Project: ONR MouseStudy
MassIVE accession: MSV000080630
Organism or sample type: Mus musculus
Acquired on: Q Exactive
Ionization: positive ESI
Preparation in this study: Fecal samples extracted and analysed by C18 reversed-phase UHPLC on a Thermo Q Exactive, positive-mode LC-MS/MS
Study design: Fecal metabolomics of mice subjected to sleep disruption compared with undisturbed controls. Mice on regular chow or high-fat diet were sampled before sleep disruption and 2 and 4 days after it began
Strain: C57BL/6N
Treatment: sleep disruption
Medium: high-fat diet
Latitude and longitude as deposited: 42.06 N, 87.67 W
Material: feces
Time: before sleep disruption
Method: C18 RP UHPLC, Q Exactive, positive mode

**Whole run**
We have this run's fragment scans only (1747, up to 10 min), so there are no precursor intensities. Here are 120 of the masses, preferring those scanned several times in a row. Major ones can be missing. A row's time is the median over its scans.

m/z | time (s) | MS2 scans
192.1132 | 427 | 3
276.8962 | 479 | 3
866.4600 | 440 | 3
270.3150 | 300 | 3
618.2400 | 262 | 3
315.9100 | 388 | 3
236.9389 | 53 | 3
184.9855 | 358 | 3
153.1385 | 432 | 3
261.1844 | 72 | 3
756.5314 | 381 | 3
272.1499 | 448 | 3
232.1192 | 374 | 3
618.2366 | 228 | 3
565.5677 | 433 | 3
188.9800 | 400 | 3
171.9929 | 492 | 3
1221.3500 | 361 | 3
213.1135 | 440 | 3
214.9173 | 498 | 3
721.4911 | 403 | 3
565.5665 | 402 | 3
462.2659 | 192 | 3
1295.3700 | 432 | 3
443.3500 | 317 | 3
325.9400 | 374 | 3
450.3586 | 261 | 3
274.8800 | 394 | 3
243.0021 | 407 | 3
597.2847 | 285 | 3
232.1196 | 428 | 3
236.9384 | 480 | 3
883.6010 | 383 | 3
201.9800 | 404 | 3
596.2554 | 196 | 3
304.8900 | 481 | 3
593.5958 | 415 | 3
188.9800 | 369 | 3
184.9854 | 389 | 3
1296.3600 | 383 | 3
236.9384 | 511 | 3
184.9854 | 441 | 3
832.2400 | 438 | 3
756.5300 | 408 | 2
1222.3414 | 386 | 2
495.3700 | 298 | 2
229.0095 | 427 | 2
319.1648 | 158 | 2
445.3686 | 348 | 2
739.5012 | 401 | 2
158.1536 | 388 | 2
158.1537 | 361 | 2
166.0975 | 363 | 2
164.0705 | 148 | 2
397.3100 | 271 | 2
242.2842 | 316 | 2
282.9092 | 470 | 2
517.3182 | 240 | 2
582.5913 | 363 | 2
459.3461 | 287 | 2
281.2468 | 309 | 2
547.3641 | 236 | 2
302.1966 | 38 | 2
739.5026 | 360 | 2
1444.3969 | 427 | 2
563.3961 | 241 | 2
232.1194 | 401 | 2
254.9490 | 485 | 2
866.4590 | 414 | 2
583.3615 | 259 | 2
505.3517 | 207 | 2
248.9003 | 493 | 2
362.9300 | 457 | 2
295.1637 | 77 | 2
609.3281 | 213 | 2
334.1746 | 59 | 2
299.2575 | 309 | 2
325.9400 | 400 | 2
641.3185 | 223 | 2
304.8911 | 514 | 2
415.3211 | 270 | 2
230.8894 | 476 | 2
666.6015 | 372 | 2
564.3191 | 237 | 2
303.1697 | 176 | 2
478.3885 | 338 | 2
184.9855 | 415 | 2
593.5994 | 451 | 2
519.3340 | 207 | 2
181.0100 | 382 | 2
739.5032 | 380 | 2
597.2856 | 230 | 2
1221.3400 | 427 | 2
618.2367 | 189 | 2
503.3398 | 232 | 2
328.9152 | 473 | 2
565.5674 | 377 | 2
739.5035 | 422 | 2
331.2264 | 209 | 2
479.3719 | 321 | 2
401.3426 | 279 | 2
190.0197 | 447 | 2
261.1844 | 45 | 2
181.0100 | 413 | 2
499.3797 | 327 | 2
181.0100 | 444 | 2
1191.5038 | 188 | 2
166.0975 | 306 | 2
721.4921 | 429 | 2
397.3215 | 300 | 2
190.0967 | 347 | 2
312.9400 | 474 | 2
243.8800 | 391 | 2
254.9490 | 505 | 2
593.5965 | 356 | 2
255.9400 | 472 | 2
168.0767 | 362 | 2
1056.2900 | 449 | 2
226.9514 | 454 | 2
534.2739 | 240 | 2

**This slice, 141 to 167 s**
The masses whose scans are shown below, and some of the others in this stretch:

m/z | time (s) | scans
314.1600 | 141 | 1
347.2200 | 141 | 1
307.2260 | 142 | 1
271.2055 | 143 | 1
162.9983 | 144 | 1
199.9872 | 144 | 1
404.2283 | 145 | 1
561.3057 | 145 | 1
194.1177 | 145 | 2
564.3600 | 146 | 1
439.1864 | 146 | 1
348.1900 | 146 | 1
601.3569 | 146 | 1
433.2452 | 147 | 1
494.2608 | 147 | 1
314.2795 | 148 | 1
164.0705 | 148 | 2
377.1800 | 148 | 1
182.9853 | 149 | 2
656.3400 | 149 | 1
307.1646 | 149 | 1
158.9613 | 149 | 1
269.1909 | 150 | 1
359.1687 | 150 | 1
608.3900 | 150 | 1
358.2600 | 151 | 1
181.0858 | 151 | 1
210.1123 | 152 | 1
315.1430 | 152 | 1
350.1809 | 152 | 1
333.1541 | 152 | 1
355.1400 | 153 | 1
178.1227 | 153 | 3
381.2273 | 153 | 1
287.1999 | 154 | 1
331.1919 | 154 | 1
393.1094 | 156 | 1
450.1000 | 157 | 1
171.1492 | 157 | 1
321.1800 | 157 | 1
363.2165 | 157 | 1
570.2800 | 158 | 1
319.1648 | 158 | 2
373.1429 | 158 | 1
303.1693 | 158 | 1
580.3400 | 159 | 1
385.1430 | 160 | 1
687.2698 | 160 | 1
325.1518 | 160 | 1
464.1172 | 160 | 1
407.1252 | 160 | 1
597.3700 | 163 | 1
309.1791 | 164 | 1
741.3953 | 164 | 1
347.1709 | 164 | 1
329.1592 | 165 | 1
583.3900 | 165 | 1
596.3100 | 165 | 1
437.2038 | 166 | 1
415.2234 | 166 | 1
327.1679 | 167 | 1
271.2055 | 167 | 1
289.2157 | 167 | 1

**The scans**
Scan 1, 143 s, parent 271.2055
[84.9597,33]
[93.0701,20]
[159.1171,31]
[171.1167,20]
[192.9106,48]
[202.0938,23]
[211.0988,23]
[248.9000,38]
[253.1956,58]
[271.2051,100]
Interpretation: Tentative composition C19H27O+. (p = 0.87). Class: Steroids and steroid derivatives.
Structure candidates, most likely first:
- CC12CCC3C(C=CC4=CCCCC43C)C1CCC2=O as [M+H]+ (28%)
- Dehydroepiandrosterone, CC12CCC3C(CC=C4CC(O)CCC43C)C1CCC2=O as [M+H-H2O]+ (8%)
- other (64%)

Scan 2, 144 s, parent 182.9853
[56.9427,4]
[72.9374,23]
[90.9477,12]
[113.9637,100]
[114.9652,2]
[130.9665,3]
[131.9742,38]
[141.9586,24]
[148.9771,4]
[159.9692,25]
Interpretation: Reads as inorganic or metal-containing ion. (p = 0.80)

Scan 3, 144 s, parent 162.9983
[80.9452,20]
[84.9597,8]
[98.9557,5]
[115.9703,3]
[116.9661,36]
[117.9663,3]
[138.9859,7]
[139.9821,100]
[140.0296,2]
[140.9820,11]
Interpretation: Reads as inorganic or metal-containing ion. (p = 0.80)

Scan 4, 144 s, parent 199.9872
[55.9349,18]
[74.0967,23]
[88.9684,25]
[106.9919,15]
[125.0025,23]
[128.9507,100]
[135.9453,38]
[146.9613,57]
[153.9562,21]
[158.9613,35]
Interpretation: Reads as inorganic or metal-containing ion. (p = 0.80)

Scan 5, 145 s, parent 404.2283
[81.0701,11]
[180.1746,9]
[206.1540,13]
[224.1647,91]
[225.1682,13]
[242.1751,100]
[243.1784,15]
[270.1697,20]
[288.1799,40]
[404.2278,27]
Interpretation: Fragments: 288.1799 C14H26NO5+, 270.1697 C14H24NO4+, 242.1751 C13H24NO3+, 224.1647 C13H22NO2+, 206.1540 C13H20NO+, 81.0701 C6H9+. Ion C19H34NO8+, likely [M+H]+ of C19H33NO8; structure open. (p = 0.84)

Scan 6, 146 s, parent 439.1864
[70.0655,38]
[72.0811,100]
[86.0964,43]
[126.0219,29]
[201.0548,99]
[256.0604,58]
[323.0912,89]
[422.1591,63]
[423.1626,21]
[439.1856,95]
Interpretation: Ion C24H27N2O6+, likely [M+H]+ of C24H26N2O6; structure open. A better scan would help confirm this. (p = 0.79)

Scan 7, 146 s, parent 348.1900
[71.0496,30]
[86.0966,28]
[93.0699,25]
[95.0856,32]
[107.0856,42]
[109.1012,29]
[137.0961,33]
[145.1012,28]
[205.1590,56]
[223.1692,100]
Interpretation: Small ions: 145.1012 C11H13+, 109.1012 C8H13+, 107.0856 C8H11+, 95.0856 C7H11+, 71.0496 C4H7O+.

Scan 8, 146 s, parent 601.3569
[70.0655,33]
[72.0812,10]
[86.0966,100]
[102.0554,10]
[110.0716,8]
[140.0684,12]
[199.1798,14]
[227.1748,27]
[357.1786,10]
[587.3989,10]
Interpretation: Small ions: 102.0554 C4H8NO2+, 86.0966 C5H12N+, 72.0812 C4H10N+, 70.0655 C4H8N+.

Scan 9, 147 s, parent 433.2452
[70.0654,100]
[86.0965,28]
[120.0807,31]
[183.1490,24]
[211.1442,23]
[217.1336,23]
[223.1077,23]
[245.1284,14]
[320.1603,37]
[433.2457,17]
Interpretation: Ion C22H33N4O5+, likely [M+H]+ of C22H32N4O5; structure open. (p = 1.00). Class: Polypeptides.
Structure candidates for C22H32N4O5 [M+H]+, most likely first:
- CCC(C)C(N)C(=O)N1CCCC1C(=O)NC(Cc1ccccc1)C(=O)NCC(=O)O (in silico) (13%)
- CC(C)CC(N)C(=O)N1CCCC1C(=O)NC(Cc1ccccc1)C(=O)NCC(=O)O (in silico) (7%)
- other (80%)

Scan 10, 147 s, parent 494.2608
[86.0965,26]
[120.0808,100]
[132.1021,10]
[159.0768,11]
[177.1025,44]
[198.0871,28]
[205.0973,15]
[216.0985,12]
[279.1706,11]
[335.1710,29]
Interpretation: Peaks explained: 177.1025 C10H13N2O+, 120.0808 C8H10N+. Tentative composition C23H36N5O7+. (p = 0.69)

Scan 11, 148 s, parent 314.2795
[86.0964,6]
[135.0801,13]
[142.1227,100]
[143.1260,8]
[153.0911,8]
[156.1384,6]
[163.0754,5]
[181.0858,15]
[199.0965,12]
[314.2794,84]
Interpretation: Ranked ion formulas (unconfirmed): C17H36N3O2+ 0.74. Top candidate: [M+H]+ of C17H35N3O2. Assuming C17H36N3O2+: fragment formulas: 142.1227 C8H16NO+, 135.0801 C9H11O+.

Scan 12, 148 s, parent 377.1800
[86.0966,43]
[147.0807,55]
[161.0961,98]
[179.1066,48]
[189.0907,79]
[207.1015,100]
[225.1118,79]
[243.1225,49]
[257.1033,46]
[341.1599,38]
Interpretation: The ion at 189.0907 would be the monomer if this is a proton-bound dimer. Losses from the precursor: 2 H2O to 341.1599. Small ions: 86.0966 C5H12N+.

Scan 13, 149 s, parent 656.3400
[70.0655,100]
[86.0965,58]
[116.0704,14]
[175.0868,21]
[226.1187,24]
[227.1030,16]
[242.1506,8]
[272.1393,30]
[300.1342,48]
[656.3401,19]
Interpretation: Fragment formulas: 300.1342 C16H18N3O3+, 272.1393 C15H18N3O2+, 226.1187 C10H16N3O3+, 175.0868 C10H11N2O+, 86.0965 C5H12N+, 70.0655 C4H8N+. Ion C32H46N7O8+, likely [M+H]+ of C32H45N7O8; structure open. (p = 0.92). Class: Polypeptides.
Structure candidates for C32H45N7O8 [M+H]+, most likely first:
- CC(C)CC(NC(=O)C(Cc1c[nH]c2ccc(O)cc12)NC(=O)C1CCCN1)C(=O)NC(CCC(N)=O)C(=O)N1CCCC1C(=O)O (in silico) (11%)
- CCC(C)C(NC(=O)C(Cc1c[nH]c2ccc(O)cc12)NC(=O)C1CCCN1)C(=O)NC(CCC(N)=O)C(=O)N1CCCC1C(=O)O (in silico) (3%)
- other (86%)

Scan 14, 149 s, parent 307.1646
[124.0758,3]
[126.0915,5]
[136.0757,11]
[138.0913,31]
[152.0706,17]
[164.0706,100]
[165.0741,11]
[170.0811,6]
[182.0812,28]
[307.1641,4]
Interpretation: The ion is C16H23N2O4+. (p = 0.99)

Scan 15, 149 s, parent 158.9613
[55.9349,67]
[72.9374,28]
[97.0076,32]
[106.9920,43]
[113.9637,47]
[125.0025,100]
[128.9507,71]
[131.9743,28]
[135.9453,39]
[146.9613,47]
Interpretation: Reads as salt cluster ion. (p = 0.80)

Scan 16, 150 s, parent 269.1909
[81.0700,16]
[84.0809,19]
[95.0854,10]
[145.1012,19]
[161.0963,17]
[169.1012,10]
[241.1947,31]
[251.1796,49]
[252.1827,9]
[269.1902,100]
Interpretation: Losses from the precursor: H2O to 251.1796. Small ions: 169.1012 C13H13+, 145.1012 C11H13+, 95.0854 C7H11+, 81.0700 C6H9+.

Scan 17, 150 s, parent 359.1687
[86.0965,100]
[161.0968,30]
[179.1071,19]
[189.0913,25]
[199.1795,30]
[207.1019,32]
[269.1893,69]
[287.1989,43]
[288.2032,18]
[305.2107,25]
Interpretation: Losses from the precursor: C6H12O6 to 179.1071. Small ions: 86.0965 C5H12N+.

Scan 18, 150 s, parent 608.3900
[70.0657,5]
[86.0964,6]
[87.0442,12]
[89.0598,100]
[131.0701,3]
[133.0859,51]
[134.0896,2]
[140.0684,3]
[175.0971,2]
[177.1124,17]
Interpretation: Fragments: 177.1124 C8H17O4+, 133.0859 C6H13O3+, 89.0598 C4H9O2+, 87.0442 C4H7O2+. Best structure, with high confidence: HO-PEG13-OH, OCCOCCOCCOCCOCCOCCOCCOCCOCCOCCOCCOCCOCCO (C26H54O14, [M+NH4]+). (p = 0.96). Class: Organooxygen compounds.
Structure candidates for C26H54O14 [M+NH4]+, most likely first:
- HO-PEG13-OH, OCCOCCOCCOCCOCCOCCOCCOCCOCCOCCOCCOCCOCCO (96%)
- other (4%)

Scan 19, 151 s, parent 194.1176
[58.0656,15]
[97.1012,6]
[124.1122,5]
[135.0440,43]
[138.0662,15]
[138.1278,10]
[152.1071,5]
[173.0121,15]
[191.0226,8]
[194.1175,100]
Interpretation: The ion is C11H16NO2+. (p = 0.95)

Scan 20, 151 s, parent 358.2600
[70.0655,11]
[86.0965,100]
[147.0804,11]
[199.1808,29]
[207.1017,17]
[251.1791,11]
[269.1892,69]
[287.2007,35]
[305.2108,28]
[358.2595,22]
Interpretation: Ranked ion formulas (unconfirmed): C19H36NO5+ 0.10. Small ions: 86.0965 C5H12N+, 70.0655 C4H8N+.

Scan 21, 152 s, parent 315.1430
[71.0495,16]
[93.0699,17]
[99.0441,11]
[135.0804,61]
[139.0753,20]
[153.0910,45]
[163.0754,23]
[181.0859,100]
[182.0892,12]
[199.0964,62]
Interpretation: The ion is C15H23O7+. This ion alone may not settle the call. (p = 0.96)

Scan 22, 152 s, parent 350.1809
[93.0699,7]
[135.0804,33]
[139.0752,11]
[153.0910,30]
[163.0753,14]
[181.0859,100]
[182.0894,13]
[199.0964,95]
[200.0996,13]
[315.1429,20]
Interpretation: Fragments: 199.0964 C10H15O4+, 181.0859 C10H13O3+. Ion C15H28NO8+, likely [M+NH4]+ of C15H24O8; structure open. (p = 0.99)

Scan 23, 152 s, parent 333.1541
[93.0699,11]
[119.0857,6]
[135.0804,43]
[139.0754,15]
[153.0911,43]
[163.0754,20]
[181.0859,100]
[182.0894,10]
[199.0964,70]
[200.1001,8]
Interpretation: Appears at about the same time as scan 22, and the two masses fit one molecule, C15H24O8, as [M+NH4]+ there and [M+H]+ here. That would make the ion C15H25O8+.

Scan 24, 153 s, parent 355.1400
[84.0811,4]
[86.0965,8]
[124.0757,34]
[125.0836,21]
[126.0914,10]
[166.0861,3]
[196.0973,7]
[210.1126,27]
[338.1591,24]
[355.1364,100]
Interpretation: Small ions: 86.0965 C5H12N+, 84.0811 C5H10N+.

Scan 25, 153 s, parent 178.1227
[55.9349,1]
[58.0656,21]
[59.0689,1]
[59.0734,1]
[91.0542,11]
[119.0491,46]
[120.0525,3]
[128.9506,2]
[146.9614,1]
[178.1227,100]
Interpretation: The ion is C11H16NO+. (p = 1.00). Class: Benzene and substituted derivatives.
Structure candidates for C11H16NO [M]+, most likely first:
- (3-formylphenyl)methyl-trimethylazanium, C[N+](C)(C)Cc1cccc(C=O)c1 (34%)
- (2-formylphenyl)methyl-trimethylazanium, C[N+](C)(C)Cc1ccccc1C=O (27%)
- trimethyl(phenacyl)azanium, C[N+](C)(C)CC(=O)c1ccccc1 (16%)
- (4-formylphenyl)methyl-trimethylazanium, C[N+](C)(C)Cc1ccc(C=O)cc1 (4%)
- other (19%)

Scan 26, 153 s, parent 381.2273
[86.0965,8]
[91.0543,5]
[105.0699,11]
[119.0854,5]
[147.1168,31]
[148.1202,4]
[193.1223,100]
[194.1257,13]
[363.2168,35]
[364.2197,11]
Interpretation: Ranked ion formulas (unconfirmed): C22H29N4O2+ 0.34. Losses from the precursor: H2O to 363.2168. Small ions: 147.1168 C11H15+, 119.0854 C9H11+, 105.0699 C8H9+, 86.0965 C5H12N+.

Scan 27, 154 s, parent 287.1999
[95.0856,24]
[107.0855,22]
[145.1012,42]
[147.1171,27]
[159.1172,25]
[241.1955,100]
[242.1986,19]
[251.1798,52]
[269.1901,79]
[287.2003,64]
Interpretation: Losses from the precursor: H2O to 269.1901, 2 H2O to 251.1798, CH2O2 to 241.1955. Small ions: 159.1172 C12H15+, 147.1171 C11H15+, 145.1012 C11H13+, 107.0855 C8H11+, 95.0856 C7H11+.

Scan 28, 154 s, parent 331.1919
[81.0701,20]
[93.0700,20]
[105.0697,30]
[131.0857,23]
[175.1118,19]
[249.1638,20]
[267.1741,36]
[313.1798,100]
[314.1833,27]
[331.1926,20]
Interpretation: Tentative composition C20H27O4+. (p = 0.79)

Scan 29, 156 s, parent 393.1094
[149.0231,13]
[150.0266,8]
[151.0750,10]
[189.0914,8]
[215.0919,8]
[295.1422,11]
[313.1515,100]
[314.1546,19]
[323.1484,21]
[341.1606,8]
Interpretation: Losses from the precursor: SO3 to 313.1515.

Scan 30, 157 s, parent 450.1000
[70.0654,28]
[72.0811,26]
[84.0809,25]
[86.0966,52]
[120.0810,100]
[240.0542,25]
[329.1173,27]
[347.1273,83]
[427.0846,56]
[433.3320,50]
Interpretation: Small ions: 120.0810 C8H10N+, 86.0966 C5H12N+, 84.0809 C5H10N+, 72.0811 C4H10N+, 70.0654 C4H8N+.

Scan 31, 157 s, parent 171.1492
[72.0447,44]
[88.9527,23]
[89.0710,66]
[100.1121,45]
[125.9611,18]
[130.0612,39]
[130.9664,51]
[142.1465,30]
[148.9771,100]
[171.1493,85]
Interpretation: Ion C9H19N2O+, likely [M+H]+ of C9H18N2O; structure open.

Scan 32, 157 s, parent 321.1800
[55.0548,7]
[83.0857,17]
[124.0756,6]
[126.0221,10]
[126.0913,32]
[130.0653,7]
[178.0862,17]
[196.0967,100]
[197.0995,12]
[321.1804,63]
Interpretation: Tentative composition C17H25N2O4+. The call may need more than this one scan. (p = 0.56)

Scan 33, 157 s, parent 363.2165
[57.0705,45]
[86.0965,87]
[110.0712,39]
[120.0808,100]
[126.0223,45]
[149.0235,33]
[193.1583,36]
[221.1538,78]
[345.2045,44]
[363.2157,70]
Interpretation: Small ions: 120.0808 C8H10N+, 86.0965 C5H12N+, 57.0705 C4H9+.

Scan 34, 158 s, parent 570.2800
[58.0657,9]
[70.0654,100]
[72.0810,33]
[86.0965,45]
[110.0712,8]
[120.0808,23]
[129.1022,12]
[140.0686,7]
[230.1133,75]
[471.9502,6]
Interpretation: Small ions: 120.0808 C8H10N+, 86.0965 C5H12N+, 72.0810 C4H10N+, 70.0654 C4H8N+, 58.0657 C3H8N+.

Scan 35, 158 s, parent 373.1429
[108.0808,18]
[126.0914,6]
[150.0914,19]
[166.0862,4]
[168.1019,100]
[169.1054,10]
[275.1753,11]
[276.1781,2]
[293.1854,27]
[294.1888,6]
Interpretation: Ranked ion formulas (unconfirmed): C16H25N2O6S+ 0.25. Losses from the precursor: SO3 to 293.1854. Small ions: 108.0808 C7H10N+.

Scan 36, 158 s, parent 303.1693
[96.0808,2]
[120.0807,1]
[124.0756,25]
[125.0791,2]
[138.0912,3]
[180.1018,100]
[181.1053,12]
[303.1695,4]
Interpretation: Tentative composition C17H23N2O3+. (p = 0.53)

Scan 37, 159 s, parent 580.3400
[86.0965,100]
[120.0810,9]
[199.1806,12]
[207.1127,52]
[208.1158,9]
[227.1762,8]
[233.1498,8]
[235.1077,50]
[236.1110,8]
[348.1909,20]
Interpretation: Small ions: 120.0810 C8H10N+, 86.0965 C5H12N+.

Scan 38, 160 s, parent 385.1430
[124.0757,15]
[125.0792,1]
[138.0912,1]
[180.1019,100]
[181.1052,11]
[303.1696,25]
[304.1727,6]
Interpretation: Ranked ion formulas (unconfirmed): C17H25N2O6S+ 0.23.

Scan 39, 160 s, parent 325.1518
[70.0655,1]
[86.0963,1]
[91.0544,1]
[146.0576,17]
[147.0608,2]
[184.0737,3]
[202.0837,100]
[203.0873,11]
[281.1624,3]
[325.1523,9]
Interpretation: Ion C17H22N2NaO3+, likely [M+Na]+ of C17H22N2O3; structure open. (p = 0.72)

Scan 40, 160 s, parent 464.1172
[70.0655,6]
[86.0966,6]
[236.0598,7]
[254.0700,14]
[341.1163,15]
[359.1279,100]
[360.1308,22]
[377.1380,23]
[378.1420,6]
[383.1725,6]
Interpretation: Ranked ion formulas (unconfirmed): C20H28ClKN3O3S+ 0.33. Small ions: 86.0966 C5H12N+, 70.0655 C4H8N+.

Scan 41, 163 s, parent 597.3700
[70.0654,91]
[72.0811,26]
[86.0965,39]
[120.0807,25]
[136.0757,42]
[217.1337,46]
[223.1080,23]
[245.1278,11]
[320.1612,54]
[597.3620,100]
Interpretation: Small ions: 120.0807 C8H10N+, 86.0965 C5H12N+, 72.0811 C4H10N+, 70.0654 C4H8N+.

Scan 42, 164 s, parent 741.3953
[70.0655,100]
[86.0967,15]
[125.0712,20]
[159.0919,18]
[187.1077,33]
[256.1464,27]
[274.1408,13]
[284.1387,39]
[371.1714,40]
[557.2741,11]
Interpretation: Ion C36H53N8O9+, likely [M+H]+ of C36H52N8O9; structure open. (p = 0.98) Class: Polypeptides.

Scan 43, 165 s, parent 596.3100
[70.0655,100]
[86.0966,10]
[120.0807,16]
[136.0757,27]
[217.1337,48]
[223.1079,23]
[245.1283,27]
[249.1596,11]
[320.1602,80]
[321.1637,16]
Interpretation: The ion is C31H42N5O7+. (p = 0.93) Class: Polypeptides.

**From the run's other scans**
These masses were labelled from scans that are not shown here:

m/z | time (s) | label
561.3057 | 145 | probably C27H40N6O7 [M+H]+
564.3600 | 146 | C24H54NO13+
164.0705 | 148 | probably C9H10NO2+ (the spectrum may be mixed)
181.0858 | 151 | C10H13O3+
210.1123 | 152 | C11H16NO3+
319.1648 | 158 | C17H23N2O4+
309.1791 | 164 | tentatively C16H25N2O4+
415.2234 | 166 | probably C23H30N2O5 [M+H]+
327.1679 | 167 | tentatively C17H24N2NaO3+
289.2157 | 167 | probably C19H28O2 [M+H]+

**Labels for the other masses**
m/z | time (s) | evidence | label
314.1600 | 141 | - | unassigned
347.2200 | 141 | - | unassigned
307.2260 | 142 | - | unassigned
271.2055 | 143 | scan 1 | tentatively C19H27O+
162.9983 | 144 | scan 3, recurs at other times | probably an inorganic or metal-containing ion (perhaps background, or a peak's tail)
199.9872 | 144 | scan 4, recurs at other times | probably an inorganic or metal-containing ion (perhaps background, or a peak's tail)
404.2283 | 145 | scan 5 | probably C19H33NO8 [M+H]+
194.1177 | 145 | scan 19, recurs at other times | C11H16NO2+ (perhaps background, or a peak's tail)
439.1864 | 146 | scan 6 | probably C24H26N2O6 [M+H]+
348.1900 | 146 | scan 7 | unassigned
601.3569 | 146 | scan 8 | unassigned
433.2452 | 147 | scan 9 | probably C22H32N4O5 [M+H]+
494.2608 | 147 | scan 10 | tentatively C23H36N5O7+
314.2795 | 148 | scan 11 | unassigned
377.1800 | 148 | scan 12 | unassigned
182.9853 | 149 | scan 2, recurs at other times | probably an inorganic or metal-containing ion (perhaps background, or a peak's tail)
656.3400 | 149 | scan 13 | probably C32H45N7O8 [M+H]+
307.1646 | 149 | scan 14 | C16H23N2O4+
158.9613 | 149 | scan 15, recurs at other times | probably a salt cluster ion (perhaps background, or a peak's tail)
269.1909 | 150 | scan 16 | unassigned
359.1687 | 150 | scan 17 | unassigned
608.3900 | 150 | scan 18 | HO-PEG13-OH, C26H54O14 [M+NH4]+, usually a lab contaminant
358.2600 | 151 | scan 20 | unassigned
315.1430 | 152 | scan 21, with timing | probably [M+H-H2O]+ of the molecule that gives 333.1541 (C15H24O8)
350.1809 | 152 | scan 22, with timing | probably [M+NH4]+ of the molecule that gives 333.1541 (C15H24O8)
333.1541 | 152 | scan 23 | probably C15H24O8 [M+H]+
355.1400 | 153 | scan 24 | unassigned
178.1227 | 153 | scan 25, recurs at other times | C11H16NO+ (perhaps background, or a peak's tail)
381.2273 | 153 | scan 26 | unassigned
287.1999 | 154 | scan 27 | unassigned
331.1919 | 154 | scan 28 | tentatively C20H27O4+
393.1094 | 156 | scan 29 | unassigned
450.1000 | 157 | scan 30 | unassigned
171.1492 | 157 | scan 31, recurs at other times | probably C9H18N2O [M+H]+ (perhaps background, or a peak's tail)
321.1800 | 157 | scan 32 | tentatively C17H25N2O4+
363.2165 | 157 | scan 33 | unassigned
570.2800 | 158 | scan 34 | unassigned
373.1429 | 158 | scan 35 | unassigned
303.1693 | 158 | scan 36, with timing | probably [M+H]+ of the molecule that gives 325.1518 (C17H22N2O3)
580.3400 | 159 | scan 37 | unassigned
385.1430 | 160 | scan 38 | unassigned
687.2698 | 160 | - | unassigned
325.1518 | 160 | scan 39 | probably C17H22N2O3 [M+Na]+
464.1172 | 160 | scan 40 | unassigned
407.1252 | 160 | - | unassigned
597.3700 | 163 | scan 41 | unassigned
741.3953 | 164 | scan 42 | probably C36H52N8O9 [M+H]+
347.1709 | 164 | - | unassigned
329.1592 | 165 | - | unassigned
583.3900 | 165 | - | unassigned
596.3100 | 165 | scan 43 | C31H42N5O7+
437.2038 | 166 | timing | probably [M+Na]+ of the molecule that gives 415.2234 (C23H30N2O5)
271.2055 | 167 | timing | probably [M+H-H2O]+ of the molecule that gives 289.2157 (C19H28O2)

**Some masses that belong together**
- At 152 s, 3 masses probably come from one molecule, C15H24O8: 333.1541 [M+H]+, 350.1809 [M+NH4]+ and 315.1430 [M+H-H2O]+.
- At 160 s, 2 masses probably come from one molecule, C17H22N2O3: 325.1518 [M+Na]+ and 303.1693 [M+H]+.
- At 166 s, 2 masses probably come from one molecule, C23H30N2O5: 415.2234 [M+H]+ and 437.2038 [M+Na]+.
- At 167 s, 2 masses probably come from one molecule, C19H28O2: 289.2157 [M+H]+ and 271.2055 [M+H-H2O]+.